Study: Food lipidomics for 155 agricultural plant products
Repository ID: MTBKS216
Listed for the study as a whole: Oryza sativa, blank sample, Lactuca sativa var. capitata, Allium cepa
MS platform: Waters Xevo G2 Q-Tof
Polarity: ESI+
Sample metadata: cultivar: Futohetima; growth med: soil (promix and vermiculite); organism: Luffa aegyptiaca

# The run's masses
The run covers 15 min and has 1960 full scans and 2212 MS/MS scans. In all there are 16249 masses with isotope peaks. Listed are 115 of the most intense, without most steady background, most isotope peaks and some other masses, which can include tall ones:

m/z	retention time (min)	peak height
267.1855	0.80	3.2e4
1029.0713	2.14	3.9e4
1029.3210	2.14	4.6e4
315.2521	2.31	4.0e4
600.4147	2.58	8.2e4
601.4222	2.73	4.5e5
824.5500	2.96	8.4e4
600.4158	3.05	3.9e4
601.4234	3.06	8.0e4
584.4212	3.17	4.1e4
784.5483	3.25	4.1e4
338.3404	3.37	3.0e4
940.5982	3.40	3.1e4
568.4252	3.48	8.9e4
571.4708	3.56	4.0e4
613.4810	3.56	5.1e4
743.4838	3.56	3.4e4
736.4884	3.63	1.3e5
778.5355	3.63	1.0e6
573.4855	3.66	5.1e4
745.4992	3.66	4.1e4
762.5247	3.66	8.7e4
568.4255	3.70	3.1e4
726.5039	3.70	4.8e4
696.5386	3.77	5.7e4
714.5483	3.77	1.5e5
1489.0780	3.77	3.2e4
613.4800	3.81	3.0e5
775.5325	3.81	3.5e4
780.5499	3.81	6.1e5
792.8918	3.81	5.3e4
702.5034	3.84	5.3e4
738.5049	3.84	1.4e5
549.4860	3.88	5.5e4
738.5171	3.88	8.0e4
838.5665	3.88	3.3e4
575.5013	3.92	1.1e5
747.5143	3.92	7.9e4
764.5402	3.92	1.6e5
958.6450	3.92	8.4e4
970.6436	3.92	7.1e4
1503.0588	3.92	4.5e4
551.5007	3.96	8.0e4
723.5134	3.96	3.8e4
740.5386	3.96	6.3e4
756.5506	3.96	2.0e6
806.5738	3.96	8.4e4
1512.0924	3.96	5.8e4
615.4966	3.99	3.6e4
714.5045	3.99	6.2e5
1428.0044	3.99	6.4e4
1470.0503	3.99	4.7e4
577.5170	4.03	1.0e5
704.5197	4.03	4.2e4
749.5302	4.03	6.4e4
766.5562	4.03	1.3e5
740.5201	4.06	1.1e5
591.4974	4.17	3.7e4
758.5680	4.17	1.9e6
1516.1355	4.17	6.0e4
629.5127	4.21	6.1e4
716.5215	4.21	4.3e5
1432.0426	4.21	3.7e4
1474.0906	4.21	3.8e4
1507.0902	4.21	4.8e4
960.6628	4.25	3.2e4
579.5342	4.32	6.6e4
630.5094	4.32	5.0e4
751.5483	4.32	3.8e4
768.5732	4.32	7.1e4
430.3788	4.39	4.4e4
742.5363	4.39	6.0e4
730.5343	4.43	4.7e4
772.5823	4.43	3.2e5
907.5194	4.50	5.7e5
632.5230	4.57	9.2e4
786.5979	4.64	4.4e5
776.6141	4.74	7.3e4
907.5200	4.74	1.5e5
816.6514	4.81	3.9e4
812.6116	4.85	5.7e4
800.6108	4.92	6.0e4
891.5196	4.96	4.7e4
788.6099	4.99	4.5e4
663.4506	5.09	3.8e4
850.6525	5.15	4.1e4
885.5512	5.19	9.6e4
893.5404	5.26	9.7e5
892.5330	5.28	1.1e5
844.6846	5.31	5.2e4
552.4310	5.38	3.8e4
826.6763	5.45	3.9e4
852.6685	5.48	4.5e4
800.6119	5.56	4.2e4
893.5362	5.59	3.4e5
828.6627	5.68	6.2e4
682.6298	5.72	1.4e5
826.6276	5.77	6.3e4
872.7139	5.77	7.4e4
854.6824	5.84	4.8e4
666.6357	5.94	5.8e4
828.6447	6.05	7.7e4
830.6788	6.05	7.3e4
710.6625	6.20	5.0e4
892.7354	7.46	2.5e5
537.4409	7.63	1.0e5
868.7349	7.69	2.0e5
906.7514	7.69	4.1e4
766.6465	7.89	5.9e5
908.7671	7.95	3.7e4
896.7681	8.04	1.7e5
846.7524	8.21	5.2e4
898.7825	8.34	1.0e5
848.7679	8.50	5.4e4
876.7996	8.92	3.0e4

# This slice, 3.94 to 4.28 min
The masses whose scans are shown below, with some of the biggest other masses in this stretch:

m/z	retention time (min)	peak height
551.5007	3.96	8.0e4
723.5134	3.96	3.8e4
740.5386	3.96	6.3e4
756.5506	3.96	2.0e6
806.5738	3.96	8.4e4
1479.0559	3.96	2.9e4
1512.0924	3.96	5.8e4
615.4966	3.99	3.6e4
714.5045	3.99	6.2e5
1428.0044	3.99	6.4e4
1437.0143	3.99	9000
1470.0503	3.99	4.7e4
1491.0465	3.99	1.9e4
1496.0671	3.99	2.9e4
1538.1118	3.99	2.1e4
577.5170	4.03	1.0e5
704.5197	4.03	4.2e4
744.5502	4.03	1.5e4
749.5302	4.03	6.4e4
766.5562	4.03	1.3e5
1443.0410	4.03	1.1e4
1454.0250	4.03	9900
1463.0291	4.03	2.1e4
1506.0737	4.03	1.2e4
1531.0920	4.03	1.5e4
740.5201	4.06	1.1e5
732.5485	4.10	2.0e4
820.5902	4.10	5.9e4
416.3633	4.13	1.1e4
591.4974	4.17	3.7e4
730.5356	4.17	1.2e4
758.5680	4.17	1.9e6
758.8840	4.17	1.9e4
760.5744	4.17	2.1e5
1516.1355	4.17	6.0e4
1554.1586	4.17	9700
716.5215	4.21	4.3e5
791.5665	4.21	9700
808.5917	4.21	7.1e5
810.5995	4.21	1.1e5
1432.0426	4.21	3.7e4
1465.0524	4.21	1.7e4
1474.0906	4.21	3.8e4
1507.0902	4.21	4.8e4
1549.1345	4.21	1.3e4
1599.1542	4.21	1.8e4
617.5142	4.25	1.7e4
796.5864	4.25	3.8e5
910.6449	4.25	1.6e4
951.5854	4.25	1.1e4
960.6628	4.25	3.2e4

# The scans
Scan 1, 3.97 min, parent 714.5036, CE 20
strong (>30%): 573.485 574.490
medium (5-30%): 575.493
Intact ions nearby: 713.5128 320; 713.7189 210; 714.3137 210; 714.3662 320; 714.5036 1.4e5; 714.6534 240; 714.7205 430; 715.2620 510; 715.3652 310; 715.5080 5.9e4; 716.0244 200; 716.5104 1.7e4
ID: [M+H]+ of PE 34:3, C39H72NO8P (rule-based lipid annotation). Sum composition; the individual chains are not resolved.
Annotated peaks: 573.485 = C37H65O4+

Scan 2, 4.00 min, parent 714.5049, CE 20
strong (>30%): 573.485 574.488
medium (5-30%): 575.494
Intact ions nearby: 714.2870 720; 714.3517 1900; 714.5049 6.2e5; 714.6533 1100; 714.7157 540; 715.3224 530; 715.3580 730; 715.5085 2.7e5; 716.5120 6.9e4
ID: Level 3: PE 34:3 | C39H72NO8P | [M+H]+. Only the total of carbons and double bonds is known.
Annotated peaks: 573.485 = C37H65O4+

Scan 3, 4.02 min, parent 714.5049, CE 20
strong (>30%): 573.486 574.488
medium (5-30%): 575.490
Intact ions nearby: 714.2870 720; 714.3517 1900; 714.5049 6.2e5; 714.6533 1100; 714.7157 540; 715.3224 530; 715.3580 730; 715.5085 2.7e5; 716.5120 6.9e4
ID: [M+H]+ of PE 34:3, C39H72NO8P (rule-based lipid annotation).
Annotated peaks: 573.486 = C37H65O4+

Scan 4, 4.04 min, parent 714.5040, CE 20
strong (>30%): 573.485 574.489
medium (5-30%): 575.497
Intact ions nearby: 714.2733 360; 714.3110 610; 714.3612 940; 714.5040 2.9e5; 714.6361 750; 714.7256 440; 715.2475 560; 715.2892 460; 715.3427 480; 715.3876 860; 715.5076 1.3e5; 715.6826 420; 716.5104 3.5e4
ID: Fragments are those of a phosphatidylethanolamine. Mass fits PE 34:3, C39H72NO8P, as [M+H]+.
Annotated peaks: 573.485 = C37H65O4+

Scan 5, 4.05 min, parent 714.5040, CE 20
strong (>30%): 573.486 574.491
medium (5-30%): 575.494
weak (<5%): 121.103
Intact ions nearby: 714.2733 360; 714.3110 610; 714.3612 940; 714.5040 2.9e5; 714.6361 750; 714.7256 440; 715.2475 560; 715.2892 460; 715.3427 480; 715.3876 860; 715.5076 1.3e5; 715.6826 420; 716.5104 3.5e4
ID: Lipid: PE 34:3 (C39H72NO8P, [M+H]+).
Annotated peaks: 573.486 = C37H65O4+

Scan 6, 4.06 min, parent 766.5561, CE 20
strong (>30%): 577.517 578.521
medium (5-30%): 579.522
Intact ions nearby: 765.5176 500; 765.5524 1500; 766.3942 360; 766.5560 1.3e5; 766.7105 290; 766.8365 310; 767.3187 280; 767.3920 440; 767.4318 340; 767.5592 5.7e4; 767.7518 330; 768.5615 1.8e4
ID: phosphatidylglycerol (or its isomer BMP); PG 34:1; C40H77O10P; [M+NH4]+.
Annotated peaks: 577.517 = C37H69O4+

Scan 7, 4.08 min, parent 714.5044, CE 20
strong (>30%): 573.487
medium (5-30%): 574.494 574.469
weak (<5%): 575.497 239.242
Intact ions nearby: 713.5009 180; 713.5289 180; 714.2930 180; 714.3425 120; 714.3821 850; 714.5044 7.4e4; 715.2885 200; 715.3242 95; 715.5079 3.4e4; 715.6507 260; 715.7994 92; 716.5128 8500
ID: phosphatidylethanolamine; PE 34:3; C39H72NO8P; [M+H]+.
Annotated peaks: 573.487 = C37H65O4+ | 574.494 = C33H69NO4P+

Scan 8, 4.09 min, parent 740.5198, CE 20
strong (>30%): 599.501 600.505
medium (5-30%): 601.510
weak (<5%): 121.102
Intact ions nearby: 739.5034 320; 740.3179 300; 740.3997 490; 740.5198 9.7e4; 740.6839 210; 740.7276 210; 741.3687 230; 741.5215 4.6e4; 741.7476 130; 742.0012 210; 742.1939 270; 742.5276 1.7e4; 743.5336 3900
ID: [M+H]+ of PE 36:4, C41H74NO8P (rule-based lipid annotation).
Annotated peaks: 599.501 = C39H67O4+

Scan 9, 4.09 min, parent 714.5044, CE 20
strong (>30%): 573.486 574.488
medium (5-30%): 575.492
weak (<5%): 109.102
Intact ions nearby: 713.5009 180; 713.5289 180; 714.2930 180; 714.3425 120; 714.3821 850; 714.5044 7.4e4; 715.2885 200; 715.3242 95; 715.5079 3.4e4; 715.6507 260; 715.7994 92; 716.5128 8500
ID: Lipid: PE 34:3 (C39H72NO8P, [M+H]+).
Annotated peaks: 573.486 = C37H65O4+

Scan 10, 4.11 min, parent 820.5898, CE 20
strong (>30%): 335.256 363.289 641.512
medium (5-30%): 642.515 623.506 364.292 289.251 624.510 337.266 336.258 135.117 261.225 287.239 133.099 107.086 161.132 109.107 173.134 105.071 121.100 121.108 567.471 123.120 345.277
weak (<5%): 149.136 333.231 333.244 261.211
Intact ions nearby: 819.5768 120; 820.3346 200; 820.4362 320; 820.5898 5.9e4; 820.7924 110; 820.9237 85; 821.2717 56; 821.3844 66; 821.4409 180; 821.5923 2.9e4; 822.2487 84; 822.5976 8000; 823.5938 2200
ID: The fragments point to monogalactosyldiacylglycerol: MGDG 18:3_20:3, C47H78O10, [M+NH4]+. Double-bond positions are not determined.
Annotated peaks: 107.086 = C8H11+ | 135.117 = C10H15+ | 161.132 = C12H17+ | 289.251 = C20H33O+ | 333.244 = C21H33O3+ | 335.256 = C21H35O3+ | 345.277 = C23H37O2+ | 363.289 = C23H39O3+ | 624.510 = C41H68O4+• | 641.512 = C41H69O5+

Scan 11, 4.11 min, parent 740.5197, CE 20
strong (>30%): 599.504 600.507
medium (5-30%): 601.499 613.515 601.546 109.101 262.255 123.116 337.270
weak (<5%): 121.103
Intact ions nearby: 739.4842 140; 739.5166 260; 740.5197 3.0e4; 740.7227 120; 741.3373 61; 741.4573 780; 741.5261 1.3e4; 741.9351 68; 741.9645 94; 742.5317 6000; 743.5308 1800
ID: phosphatidylethanolamine; PE 36:4; C41H74NO8P; [M+H]+.
Annotated peaks: 109.101 = C8H13+ | 123.116 = C9H15+ | 599.504 = C39H67O4+

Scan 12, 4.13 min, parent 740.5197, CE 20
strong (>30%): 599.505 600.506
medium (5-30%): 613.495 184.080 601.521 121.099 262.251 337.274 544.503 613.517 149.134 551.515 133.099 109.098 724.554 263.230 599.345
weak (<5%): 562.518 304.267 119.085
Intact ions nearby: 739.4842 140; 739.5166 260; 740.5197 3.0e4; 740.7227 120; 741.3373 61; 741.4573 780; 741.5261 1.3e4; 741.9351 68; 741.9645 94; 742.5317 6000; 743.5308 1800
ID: phosphatidylethanolamine; PE 36:4; C41H74NO8P; [M+H]+.
Annotated peaks: 119.085 = C9H11+ | 262.251 = C18H32N+ | 337.274 = C21H37O3+ | 562.518 = C36H68NO3+ | 599.505 = C39H67O4+ | 601.521 = C39H69O4+ | 613.495 = C36H70O5P+ | 613.517 = C40H69O4+

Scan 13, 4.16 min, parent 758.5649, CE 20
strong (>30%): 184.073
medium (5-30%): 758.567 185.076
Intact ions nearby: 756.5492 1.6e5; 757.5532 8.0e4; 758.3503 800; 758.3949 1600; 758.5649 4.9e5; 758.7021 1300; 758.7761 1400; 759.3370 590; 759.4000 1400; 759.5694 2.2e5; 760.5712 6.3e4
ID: Lipid: PC 34:2 (C42H80NO8P, [M+H]+).
Annotated peaks: 184.073 = C5H15NO4P+ | 758.567 = C42H81NO8P+ (precursor)

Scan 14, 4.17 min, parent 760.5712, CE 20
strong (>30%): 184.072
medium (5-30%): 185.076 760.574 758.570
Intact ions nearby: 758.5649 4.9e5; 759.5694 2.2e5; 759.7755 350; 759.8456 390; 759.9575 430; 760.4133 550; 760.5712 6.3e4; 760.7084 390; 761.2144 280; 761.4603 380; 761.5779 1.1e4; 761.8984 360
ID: Likely the lipid PC 34:2 (C42H80NO8P, [M+H]+). What was isolated is the M+2 isotope of that ion. (p = 0.76)

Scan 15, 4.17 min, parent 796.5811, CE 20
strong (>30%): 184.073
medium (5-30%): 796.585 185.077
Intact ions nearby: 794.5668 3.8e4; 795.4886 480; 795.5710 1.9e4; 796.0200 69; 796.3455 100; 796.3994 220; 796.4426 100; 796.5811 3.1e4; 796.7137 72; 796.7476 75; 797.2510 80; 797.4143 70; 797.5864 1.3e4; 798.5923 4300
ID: Ion formula probably C45H83NO8P+.
Annotated peaks: 184.073 = C5H15NO4P+ | 796.585 = C45H83NO8P+ (precursor)

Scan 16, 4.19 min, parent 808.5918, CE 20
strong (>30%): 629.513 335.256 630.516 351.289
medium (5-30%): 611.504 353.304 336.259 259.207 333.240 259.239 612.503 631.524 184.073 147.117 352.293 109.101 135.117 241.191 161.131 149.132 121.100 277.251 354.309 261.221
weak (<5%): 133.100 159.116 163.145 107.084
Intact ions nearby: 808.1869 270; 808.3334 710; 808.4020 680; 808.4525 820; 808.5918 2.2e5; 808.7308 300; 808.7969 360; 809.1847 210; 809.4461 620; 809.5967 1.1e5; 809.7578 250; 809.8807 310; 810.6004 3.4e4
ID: MGDG 18:3_19:2, C46H78O10, [M+NH4]+; monogalactosyldiacylglycerol by its class-specific fragments.
Annotated peaks: 109.101 = C8H13+ | 135.117 = C10H15+ | 147.117 = C11H15+ | 149.132 = C11H17+ | 159.116 = C12H15+ | 259.207 = C18H27O+ | 261.221 = C18H29O+ | 277.251 = C19H33O+ | 335.256 = C21H35O3+ | 351.289 = C22H39O3+ | 353.304 = C22H41O3+ | 611.504 = C40H67O4+ | 629.513 = C40H69O5+

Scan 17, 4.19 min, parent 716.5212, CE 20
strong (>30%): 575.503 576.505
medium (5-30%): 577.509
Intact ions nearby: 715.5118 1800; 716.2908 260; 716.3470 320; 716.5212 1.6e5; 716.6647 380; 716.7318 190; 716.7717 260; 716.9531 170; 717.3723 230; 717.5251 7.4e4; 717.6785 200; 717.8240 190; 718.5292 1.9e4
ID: [M+H]+ of PE 34:2, C39H74NO8P (rule-based lipid annotation).
Annotated peaks: 575.503 = C37H67O4+

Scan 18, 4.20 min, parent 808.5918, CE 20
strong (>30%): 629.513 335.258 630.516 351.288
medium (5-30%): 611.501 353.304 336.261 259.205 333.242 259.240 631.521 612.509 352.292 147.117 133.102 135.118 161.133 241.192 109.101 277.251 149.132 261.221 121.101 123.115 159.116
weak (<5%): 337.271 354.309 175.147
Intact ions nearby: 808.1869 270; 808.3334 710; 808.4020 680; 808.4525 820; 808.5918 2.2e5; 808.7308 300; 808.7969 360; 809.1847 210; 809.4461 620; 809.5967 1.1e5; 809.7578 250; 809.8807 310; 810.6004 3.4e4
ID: monogalactosyldiacylglycerol; MGDG 37:5; C46H78O10; [M+NH4]+. Only the total of carbons and double bonds is known.
Annotated peaks: 109.101 = C8H13+ | 133.102 = C10H13+ | 135.118 = C10H15+ | 147.117 = C11H15+ | 149.132 = C11H17+ | 159.116 = C12H15+ | 161.133 = C12H17+ | 175.147 = C13H19+ | 259.205 = C18H27O+ | 261.221 = C18H29O+ | 277.251 = C19H33O+ | 333.242 = C21H33O3+ | 335.258 = C21H35O3+ | 351.288 = C22H39O3+ | 353.304 = C22H41O3+ | 611.501 = C40H67O4+ | 629.513 = C40H69O5+

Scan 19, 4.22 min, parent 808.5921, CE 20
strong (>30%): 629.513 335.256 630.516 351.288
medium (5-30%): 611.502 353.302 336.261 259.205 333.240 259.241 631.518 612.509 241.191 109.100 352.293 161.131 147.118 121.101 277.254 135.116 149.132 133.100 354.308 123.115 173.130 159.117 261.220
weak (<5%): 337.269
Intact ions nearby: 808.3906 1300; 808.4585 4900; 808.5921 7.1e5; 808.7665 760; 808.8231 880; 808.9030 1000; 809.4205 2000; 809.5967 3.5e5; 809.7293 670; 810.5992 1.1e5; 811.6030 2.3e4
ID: Lipid: MGDG 18:3_19:2 (C46H78O10, [M+NH4]+).
Annotated peaks: 109.100 = C8H13+ | 133.100 = C10H13+ | 135.116 = C10H15+ | 147.118 = C11H15+ | 149.132 = C11H17+ | 159.117 = C12H15+ | 259.205 = C18H27O+ | 259.241 = C19H31+ | 261.220 = C18H29O+ | 277.254 = C19H33O+ | 335.256 = C21H35O3+ | 351.288 = C22H39O3+ | 611.502 = C40H67O4+ | 629.513 = C40H69O5+

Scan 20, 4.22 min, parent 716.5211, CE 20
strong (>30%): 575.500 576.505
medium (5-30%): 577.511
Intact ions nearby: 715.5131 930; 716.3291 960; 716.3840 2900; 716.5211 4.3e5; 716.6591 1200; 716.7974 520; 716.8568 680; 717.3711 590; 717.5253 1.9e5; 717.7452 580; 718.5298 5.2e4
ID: Lipid: PE 34:2 (C39H74NO8P, [M+H]+).
Annotated peaks: 575.500 = C37H67O4+

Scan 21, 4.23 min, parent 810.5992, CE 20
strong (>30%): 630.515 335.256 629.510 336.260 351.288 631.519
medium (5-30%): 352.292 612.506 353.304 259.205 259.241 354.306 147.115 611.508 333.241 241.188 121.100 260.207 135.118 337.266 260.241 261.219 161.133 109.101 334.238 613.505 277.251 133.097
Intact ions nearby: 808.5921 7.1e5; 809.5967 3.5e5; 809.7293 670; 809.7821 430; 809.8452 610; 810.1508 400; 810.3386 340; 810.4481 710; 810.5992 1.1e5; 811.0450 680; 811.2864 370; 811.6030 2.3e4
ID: Ion formula probably C46H85NO8P+. (p = 0.51).
Annotated peaks: 109.101 = C8H13+ | 135.118 = C10H15+ | 161.133 = C12H17+ | 259.205 = C18H27O+ | 259.241 = C19H31+ | 333.241 = C21H33O3+ | 334.238 = C20H32NO3+ | 335.256 = C21H35O3+ | 351.288 = C22H39O3+ | 353.304 = C22H41O3+ | 611.508 = C43H65NO+•

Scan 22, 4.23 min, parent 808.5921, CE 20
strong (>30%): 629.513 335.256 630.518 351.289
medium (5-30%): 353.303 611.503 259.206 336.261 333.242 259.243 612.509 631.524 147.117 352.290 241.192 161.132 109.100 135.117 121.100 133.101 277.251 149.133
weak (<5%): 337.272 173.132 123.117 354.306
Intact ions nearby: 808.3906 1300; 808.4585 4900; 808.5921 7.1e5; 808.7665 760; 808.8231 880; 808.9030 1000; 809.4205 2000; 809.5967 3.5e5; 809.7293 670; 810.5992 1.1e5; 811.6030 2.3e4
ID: [M+NH4]+ of MGDG 37:5, C46H78O10 (rule-based lipid annotation).
Annotated peaks: 123.117 = C9H15+ | 133.101 = C10H13+ | 135.117 = C10H15+ | 147.117 = C11H15+ | 149.133 = C11H17+ | 161.132 = C12H17+ | 173.132 = C13H17+ | 259.206 = C18H27O+ | 259.243 = C19H31+ | 277.251 = C19H33O+ | 333.242 = C21H33O3+ | 337.272 = C21H37O3+ | 351.289 = C22H39O3+ | 353.303 = C22H41O3+ | 611.503 = C40H67O4+ | 629.513 = C40H69O5+

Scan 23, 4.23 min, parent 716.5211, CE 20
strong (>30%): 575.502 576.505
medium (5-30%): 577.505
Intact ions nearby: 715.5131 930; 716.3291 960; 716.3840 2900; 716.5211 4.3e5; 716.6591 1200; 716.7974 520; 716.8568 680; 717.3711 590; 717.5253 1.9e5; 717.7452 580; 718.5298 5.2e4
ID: Level 3: PE 34:2 | C39H74NO8P | [M+H]+.
Annotated peaks: 575.502 = C37H67O4+

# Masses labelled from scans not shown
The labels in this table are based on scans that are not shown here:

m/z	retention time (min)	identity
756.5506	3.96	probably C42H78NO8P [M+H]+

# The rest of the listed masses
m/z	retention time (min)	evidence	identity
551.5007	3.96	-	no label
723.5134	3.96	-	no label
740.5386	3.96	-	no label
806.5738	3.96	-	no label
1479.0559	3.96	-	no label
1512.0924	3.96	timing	probably [2M+H]+ of the molecule that gives 756.5506 (C42H78NO8P)
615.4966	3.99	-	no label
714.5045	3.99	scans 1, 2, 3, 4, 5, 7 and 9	PE 34:3, C39H72NO8P [M+H]+
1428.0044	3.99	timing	probably [2M+H]+ of the molecule that gives 714.5045 (PE 34:3)
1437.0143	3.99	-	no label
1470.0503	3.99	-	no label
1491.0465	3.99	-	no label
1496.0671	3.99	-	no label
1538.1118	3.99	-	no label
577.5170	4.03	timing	probably an in-source fragment of the molecule that gives 766.5562 (PG 34:1 or its isomer BMP)
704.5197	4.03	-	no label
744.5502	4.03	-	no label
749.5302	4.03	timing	probably [M+H]+ of the molecule that gives 766.5562 (PG 34:1 or its isomer BMP)
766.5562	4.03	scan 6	PG 34:1 or its isomer BMP, C40H77O10P [M+NH4]+
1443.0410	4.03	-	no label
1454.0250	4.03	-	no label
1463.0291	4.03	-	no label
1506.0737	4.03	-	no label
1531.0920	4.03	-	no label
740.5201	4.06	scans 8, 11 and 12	PE 36:4, C41H74NO8P [M+H]+
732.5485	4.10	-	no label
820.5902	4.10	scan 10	MGDG 18:3_20:3, C47H78O10 [M+NH4]+
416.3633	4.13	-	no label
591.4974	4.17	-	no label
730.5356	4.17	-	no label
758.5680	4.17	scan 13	PC 34:2, C42H80NO8P [M+H]+
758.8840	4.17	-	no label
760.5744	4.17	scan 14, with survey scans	probably an isotope peak of 758.5680
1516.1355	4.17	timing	probably [2M+H]+ of the molecule that gives 758.5680 (PC 34:2)
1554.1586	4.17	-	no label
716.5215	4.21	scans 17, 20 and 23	PE 34:2, C39H74NO8P [M+H]+
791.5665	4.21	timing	probably [M+H]+ of the molecule that gives 808.5917 (MGDG 18:3_19:2)
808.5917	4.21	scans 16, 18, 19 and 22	MGDG 18:3_19:2, C46H78O10 [M+NH4]+
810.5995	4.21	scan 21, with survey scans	probably an isotope peak of 808.5917, and not the ion that its scan alone suggests
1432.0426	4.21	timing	probably [2M+H]+ of the molecule that gives 716.5215 (PE 34:2)
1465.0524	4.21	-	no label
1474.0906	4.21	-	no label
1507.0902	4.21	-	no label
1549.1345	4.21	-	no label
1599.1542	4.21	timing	probably [2M+NH4]+ of the molecule that gives 808.5917 (MGDG 18:3_19:2)
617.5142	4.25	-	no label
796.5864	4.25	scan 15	tentatively C45H83NO8P+
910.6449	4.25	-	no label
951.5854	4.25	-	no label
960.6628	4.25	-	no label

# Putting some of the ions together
- At 3.96 min, 2 masses probably come from one molecule, C42H78NO8P: 756.5506 [M+H]+ and 1512.0924 [2M+H]+.
- At 3.99 min, 2 masses probably come from one molecule, PE 34:3 (C39H72NO8P): 714.5045 [M+H]+ and 1428.0044 [2M+H]+.
- At 4.03 min, 3 masses probably come from one molecule, PG 34:1 or its isomer BMP (C40H77O10P): 766.5562 [M+NH4]+, 749.5302 [M+H]+ and 577.5170 fragment.
- At 4.17 min, 2 masses probably come from one molecule, PC 34:2 (C42H80NO8P): 758.5680 [M+H]+ and 1516.1355 [2M+H]+.
- At 4.21 min, 3 masses probably come from one molecule, MGDG 18:3_19:2 (C46H78O10): 808.5917 [M+NH4]+, 791.5665 [M+H]+ and 1599.1542 [2M+NH4]+.
- At 4.21 min, 2 masses probably come from one molecule, PE 34:2 (C39H74NO8P): 716.5215 [M+H]+ and 1432.0426 [2M+H]+.